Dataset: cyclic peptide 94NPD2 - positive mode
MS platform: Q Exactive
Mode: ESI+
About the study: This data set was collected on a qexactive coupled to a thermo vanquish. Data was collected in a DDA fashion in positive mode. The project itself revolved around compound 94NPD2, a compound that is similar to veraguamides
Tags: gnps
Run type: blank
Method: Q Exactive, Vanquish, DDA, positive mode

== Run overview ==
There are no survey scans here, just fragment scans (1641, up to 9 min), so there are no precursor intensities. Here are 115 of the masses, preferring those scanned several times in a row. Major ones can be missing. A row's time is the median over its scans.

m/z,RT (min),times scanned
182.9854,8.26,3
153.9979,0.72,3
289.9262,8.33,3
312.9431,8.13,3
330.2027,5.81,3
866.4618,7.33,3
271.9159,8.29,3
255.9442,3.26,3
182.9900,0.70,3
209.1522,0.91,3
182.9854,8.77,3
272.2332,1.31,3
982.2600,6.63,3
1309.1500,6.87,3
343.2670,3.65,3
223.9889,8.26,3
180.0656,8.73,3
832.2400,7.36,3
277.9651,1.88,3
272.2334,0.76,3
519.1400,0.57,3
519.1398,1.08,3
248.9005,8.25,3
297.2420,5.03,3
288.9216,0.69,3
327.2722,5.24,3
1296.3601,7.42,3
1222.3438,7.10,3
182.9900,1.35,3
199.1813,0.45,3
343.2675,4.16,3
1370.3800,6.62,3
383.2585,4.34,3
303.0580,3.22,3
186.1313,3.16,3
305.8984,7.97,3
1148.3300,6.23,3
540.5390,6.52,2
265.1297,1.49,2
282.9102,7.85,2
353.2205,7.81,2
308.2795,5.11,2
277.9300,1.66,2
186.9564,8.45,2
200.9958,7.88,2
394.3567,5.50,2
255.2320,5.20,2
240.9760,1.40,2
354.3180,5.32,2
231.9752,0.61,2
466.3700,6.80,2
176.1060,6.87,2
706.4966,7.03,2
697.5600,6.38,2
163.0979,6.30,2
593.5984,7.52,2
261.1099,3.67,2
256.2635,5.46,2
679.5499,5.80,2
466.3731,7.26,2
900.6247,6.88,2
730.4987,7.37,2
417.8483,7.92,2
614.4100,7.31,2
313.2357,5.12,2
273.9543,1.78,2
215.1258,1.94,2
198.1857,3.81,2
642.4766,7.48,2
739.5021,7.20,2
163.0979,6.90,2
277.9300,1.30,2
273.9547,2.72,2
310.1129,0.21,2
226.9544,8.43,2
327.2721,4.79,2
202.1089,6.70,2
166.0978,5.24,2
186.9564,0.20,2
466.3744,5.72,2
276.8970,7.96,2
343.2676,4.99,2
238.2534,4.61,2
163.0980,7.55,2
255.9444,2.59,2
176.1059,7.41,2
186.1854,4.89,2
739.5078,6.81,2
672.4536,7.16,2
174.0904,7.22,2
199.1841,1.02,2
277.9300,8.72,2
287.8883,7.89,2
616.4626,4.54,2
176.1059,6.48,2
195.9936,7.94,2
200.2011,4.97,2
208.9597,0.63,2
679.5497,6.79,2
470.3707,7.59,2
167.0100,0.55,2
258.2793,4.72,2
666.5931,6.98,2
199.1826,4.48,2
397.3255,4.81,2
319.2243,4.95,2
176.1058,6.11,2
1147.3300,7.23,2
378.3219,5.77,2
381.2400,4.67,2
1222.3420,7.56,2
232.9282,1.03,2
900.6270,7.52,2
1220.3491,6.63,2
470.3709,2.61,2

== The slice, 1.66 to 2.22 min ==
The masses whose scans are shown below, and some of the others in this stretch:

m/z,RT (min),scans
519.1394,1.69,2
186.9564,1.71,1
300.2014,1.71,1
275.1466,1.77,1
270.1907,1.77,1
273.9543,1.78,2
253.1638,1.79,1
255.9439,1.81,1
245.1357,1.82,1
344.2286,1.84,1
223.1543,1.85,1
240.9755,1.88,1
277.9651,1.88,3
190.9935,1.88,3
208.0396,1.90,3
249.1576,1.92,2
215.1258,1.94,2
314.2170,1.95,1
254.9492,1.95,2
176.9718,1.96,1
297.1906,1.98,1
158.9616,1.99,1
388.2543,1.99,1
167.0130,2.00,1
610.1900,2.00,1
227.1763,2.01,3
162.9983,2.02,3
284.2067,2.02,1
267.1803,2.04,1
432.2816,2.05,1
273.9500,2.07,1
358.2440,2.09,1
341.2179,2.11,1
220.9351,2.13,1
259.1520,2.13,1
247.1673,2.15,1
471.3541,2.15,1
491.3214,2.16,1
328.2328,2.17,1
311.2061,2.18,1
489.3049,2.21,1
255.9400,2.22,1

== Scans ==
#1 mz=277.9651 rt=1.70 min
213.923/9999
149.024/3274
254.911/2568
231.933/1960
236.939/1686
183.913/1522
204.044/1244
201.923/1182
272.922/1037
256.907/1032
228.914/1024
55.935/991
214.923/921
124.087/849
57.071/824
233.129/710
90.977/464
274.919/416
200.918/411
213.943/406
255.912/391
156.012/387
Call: Reads as inorganic or metal-containing ion.

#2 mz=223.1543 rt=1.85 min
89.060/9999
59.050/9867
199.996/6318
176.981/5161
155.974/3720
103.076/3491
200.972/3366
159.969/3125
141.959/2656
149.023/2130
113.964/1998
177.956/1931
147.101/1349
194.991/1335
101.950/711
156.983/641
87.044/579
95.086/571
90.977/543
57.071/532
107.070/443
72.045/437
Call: Ion C10H23O5+, likely [M+H]+ of C10H22O5; structure open. Some main peaks are unassigned, so the spectrum may be mixed.

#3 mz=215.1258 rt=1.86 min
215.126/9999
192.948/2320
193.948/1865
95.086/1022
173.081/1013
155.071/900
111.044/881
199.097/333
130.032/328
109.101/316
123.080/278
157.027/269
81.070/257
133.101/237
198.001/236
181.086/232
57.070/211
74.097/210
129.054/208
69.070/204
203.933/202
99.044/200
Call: Ion formula probably C11H19O4+. The call may need more than this one scan.
Assigned peaks: 215.126 = C11H19O4+ precursor | 199.097 = C10H15O4+ (loss of CH4) | 181.086 = C10H13O3+ | 173.081 = C8H13O4+ (loss of C3H6) | 155.071 = C8H11O3+ (loss of C3H8O) | 133.101 = C10H13+ | 129.054 = C6H9O3+ (loss of C5H10O) | 123.080 = C8H11O+ (loss of C3H8O3) | 111.044 = C6H7O2+ | 109.101 = C8H13+ | 99.044 = C5H7O2+ | 95.086 = C7H11+ | 81.070 = C6H9+ | 69.070 = C5H9+ | 57.070 = C4H9+
Candidates for C11H18O4 [M+H]+, with the chance of each: 3,3-dimethyl-1,5-dioxacycloundecane-6,11-dione, CC1(C)COC(=O)CCCCC(=O)OC1 0.13 | 1,7-dioxacyclotridecane-8,13-dione, O=C1CCCCC(=O)OCCCCCO1 0.11 | something else 0.76

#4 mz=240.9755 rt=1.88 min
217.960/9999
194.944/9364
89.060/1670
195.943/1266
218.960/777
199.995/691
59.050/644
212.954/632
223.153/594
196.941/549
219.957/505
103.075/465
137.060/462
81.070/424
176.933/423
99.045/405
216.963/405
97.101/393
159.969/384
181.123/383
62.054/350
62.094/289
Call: Reads as inorganic or metal-containing ion.

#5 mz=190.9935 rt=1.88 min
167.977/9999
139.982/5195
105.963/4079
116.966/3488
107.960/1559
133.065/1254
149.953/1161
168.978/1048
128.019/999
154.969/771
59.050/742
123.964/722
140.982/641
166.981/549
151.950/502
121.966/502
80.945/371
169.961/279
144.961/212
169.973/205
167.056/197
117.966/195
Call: Reads as inorganic or metal-containing ion.

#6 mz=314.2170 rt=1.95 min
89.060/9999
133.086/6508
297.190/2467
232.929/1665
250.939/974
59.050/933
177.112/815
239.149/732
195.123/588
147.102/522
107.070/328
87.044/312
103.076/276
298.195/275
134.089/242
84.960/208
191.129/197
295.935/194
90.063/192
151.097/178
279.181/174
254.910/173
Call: Ion C13H32NO7+, likely [M+NH4]+ of C13H28O7; structure open. Class: Organooxygen compounds.
Assigned peaks: 297.190 = C13H29O7+ (loss of NH3) | 239.149 = C10H23O6+ (loss of C3H9NO) | 195.123 = C8H19O5+ | 147.102 = C7H15O3+ | 133.086 = C6H13O3+ | 89.060 = C4H9O2+ | 59.050 = C3H7O+

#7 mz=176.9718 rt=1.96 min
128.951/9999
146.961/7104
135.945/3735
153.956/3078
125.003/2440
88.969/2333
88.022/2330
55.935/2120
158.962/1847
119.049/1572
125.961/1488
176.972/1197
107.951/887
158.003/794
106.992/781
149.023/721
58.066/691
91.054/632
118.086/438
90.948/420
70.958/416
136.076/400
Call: Reads as inorganic or metal-containing ion.

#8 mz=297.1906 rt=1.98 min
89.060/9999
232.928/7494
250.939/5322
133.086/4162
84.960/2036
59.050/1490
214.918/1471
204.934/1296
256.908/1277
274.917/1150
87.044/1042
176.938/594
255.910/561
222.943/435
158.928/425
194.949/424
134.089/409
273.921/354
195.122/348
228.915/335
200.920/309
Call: Elutes with scan 6, and the two masses fit one molecule, C13H28O7, as [M+NH4]+ there and [M+H]+ here. So this ion is probably C13H29O7+.

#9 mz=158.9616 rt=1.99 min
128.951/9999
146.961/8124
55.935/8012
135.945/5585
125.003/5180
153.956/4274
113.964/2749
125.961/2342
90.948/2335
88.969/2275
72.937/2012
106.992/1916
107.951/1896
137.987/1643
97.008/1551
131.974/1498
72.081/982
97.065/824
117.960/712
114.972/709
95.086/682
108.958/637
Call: Reads as salt cluster ion.

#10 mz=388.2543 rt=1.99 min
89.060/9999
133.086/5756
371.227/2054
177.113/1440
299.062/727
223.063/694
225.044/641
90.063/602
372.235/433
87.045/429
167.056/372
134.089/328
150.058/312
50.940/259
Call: Likely Octaethylene glycol, OCCOCCOCCOCCOCCOCCOCCOCCO (C16H34O9, [M+NH4]+).
Assigned peaks: 371.227 = C16H35O9+ (loss of NH3) | 177.113 = C8H17O4+ (*CCOCCOCCOCCO) | 133.086 = C6H13O3+ (*CCOCCOCCO) | 89.060 = C4H9O2+ (*CCOCCO) | 87.045 = C4H7O2+
Candidates for C16H34O9 [M+NH4]+, with the chance of each: Octaethylene glycol, OCCOCCOCCOCCOCCOCCOCCOCCO 0.88 | something else 0.12

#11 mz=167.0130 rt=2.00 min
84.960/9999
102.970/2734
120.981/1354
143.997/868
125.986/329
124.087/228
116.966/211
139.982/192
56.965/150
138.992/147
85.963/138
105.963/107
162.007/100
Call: Reads as inorganic or metal-containing ion.

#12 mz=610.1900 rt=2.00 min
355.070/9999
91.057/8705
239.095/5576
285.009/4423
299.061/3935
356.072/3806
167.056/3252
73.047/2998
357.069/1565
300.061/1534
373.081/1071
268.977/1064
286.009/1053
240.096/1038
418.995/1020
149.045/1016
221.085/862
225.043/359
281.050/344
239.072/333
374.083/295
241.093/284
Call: Reads as siloxane background ion.

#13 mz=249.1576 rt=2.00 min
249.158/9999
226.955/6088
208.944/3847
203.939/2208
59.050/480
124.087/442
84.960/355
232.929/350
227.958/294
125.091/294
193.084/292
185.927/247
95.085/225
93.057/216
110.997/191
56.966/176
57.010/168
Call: Reads as inorganic or metal-containing ion.

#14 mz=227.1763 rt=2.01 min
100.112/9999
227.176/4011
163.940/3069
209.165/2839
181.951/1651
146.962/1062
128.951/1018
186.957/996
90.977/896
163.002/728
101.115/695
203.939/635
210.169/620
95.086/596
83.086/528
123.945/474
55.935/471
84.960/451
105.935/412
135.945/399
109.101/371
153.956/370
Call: Ion formula probably C12H23N2O2+.
Assigned peaks: 227.176 = C12H23N2O2+ precursor | 209.165 = C12H21N2O+ (loss of H2O) | 100.112 = C6H14N+ | 95.086 = C7H11+ | 83.086 = C6H11+
Candidates for C12H22N2O2 [M+H]+, with the chance of each: 1,8-diazacyclotetradecane-2,7-dione, O=C1CCCCC(=O)NCCCCCCN1 0.35 | 3-(2-methylbutyl)-6-propan-2-ylpiperazine-2,5-dione, CCC(C)CC1NC(=O)C(C(C)C)NC1=O 0.04 | something else 0.61

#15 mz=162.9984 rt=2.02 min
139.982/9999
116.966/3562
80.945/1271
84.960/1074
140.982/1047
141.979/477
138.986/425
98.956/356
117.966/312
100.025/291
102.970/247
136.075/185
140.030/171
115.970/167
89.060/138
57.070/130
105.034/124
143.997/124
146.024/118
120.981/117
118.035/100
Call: Reads as inorganic or metal-containing ion.

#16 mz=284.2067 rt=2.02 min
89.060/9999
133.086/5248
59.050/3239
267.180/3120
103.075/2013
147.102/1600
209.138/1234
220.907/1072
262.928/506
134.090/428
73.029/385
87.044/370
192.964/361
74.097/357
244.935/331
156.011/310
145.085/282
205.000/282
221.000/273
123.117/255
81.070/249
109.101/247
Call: Ion C12H30NO6+, likely [M+NH4]+ of C12H26O6; structure open. Class: Organooxygen compounds.
Assigned peaks: 267.180 = C12H27O6+ (loss of NH3) | 209.138 = C9H21O5+ (loss of C3H9NO) | 147.102 = C7H15O3+ | 133.086 = C6H13O3+ | 103.075 = C5H11O2+ | 89.060 = C4H9O2+ | 59.050 = C3H7O+
Candidates for C12H26O6 [M+NH4]+, with the chance of each: CC(CO)OCC(C)OCCOCCOCCO (in silico) 0.05 | CC(O)COC(C)COCCOCCOCCO (in silico) 0.05 | COCCOCCOCCOCCOC(C)CO 0.03 | something else 0.87

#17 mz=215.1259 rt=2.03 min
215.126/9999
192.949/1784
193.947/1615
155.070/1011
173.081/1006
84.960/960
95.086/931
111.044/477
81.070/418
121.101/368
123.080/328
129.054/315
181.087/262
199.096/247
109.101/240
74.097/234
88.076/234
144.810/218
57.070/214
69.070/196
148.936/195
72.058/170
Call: By mass alone: 74.097 C4H12N+, 69.070 C5H9+, 57.070 C4H9+. No formula scored well. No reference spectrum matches.

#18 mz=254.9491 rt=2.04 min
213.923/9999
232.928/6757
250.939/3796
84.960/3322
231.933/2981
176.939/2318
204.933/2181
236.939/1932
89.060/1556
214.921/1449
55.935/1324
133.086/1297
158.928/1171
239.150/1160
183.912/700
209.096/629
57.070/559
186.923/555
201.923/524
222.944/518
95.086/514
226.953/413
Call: Reads as inorganic or metal-containing ion.

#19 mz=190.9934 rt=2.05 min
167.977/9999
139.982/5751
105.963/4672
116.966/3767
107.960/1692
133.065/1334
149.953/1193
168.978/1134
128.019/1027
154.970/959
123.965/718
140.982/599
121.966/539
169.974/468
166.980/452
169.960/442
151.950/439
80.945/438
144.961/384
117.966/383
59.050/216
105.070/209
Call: Reads as inorganic or metal-containing ion.

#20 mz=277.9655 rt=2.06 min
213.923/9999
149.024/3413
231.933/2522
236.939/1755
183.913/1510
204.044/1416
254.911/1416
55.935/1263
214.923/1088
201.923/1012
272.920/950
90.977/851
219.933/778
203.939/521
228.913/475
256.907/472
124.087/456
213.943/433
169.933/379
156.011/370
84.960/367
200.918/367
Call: Reads as inorganic or metal-containing ion.

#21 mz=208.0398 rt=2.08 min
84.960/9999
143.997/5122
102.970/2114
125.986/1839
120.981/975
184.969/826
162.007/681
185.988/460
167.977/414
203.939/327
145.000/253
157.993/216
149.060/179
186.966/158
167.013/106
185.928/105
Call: Reads as inorganic or metal-containing ion.

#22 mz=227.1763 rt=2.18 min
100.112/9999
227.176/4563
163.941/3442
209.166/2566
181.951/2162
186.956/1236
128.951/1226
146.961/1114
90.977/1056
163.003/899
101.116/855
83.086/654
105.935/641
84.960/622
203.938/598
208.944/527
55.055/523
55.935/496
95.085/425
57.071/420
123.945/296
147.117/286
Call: Ion formula probably C12H23N2O2+.
Assigned peaks: 227.176 = C12H23N2O2+ precursor | 209.166 = C12H21N2O+ (loss of H2O) | 100.112 = C6H14N+ | 95.085 = C7H11+ | 83.086 = C6H11+ | 57.071 = C4H9+ | 55.055 = C4H7+
Candidates for C12H22N2O2 [M+H]+, with the chance of each: 1,8-diazacyclotetradecane-2,7-dione, O=C1CCCCC(=O)NCCCCCCN1 0.35 | 3-(2-methylbutyl)-6-propan-2-ylpiperazine-2,5-dione, CCC(C)CC1NC(=O)C(C(C)C)NC1=O 0.04 | something else 0.61

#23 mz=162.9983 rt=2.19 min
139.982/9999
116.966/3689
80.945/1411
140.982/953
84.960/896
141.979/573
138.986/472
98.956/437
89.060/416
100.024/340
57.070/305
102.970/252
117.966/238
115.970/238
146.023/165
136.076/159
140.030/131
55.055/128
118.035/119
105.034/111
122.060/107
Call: Reads as inorganic or metal-containing ion.

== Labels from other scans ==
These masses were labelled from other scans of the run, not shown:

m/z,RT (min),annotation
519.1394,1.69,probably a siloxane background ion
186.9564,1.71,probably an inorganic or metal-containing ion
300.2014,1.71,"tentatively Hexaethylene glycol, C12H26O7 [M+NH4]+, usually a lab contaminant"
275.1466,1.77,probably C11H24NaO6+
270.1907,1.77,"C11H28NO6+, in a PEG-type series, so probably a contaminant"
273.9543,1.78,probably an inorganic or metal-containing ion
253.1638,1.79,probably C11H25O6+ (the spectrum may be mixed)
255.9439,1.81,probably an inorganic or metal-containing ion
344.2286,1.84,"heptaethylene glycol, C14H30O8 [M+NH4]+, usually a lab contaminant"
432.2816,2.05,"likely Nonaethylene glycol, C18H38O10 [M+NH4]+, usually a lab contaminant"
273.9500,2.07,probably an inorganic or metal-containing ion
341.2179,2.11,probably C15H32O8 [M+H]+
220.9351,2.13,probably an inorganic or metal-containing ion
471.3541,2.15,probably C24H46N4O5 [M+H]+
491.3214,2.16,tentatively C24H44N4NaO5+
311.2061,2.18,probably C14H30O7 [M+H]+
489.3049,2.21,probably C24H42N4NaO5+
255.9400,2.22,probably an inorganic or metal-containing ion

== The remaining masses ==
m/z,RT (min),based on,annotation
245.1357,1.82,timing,probably [M+Na]+ of the molecule that gives 223.1543 (C10H22O5)
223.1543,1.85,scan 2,probably C10H22O5 [M+H]+ (the spectrum may be mixed)
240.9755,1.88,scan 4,probably an inorganic or metal-containing ion
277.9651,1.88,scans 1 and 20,probably an inorganic or metal-containing ion
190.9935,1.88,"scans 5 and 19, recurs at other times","probably an inorganic or metal-containing ion (perhaps background, or a peak's tail)"
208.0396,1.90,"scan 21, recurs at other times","probably an inorganic or metal-containing ion (perhaps background, or a peak's tail)"
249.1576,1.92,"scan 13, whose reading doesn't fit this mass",no label
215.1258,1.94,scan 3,tentatively C11H19O4+
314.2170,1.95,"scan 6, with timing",probably [M+NH4]+ of the molecule that gives 297.1906 (C13H28O7)
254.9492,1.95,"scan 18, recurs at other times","probably an inorganic or metal-containing ion (perhaps background, or a peak's tail)"
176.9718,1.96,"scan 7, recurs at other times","probably an inorganic or metal-containing ion (perhaps background, or a peak's tail)"
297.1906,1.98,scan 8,probably C13H28O7 [M+H]+ (the spectrum may be mixed)
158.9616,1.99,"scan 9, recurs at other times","probably a salt cluster ion (perhaps background, or a peak's tail)"
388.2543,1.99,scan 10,"likely Octaethylene glycol, C16H34O9 [M+NH4]+, usually a lab contaminant"
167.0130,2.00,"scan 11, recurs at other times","probably an inorganic or metal-containing ion (perhaps background, or a peak's tail)"
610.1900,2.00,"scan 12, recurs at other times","probably a siloxane background ion (perhaps background, or a peak's tail)"
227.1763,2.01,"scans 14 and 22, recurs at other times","tentatively C12H23N2O2+ (perhaps background, or a peak's tail)"
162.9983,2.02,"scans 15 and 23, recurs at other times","probably an inorganic or metal-containing ion (perhaps background, or a peak's tail)"
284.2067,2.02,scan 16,"probably C12H26O6 [M+NH4]+, in a PEG-type series, so probably a contaminant"
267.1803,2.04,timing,"probably [M+H]+ of the molecule that gives 284.2067 (C12H26O6), in a PEG-type series, so probably a contaminant"
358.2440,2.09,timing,probably [M+NH4]+ of the molecule that gives 341.2179 (C15H32O8)
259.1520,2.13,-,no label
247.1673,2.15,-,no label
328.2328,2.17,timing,probably [M+NH4]+ of the molecule that gives 311.2061 (C14H30O7)

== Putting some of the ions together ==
- At 1.85 min, 2 masses probably come from one molecule, C10H22O5: 223.1543 [M+H]+ and 245.1357 [M+Na]+.
- At 1.98 min, 2 masses probably come from one molecule, C13H28O7: 297.1906 [M+H]+ and 314.2170 [M+NH4]+.
- At 2.02 min, 2 masses probably come from one molecule, C12H26O6, in a PEG-type series, so probably a contaminant: 284.2067 [M+NH4]+ and 267.1803 [M+H]+.
- At 2.11 min, 2 masses probably come from one molecule, C15H32O8: 341.2179 [M+H]+ and 358.2440 [M+NH4]+.
- At 2.18 min, 2 masses probably come from one molecule, C14H30O7: 311.2061 [M+H]+ and 328.2328 [M+NH4]+.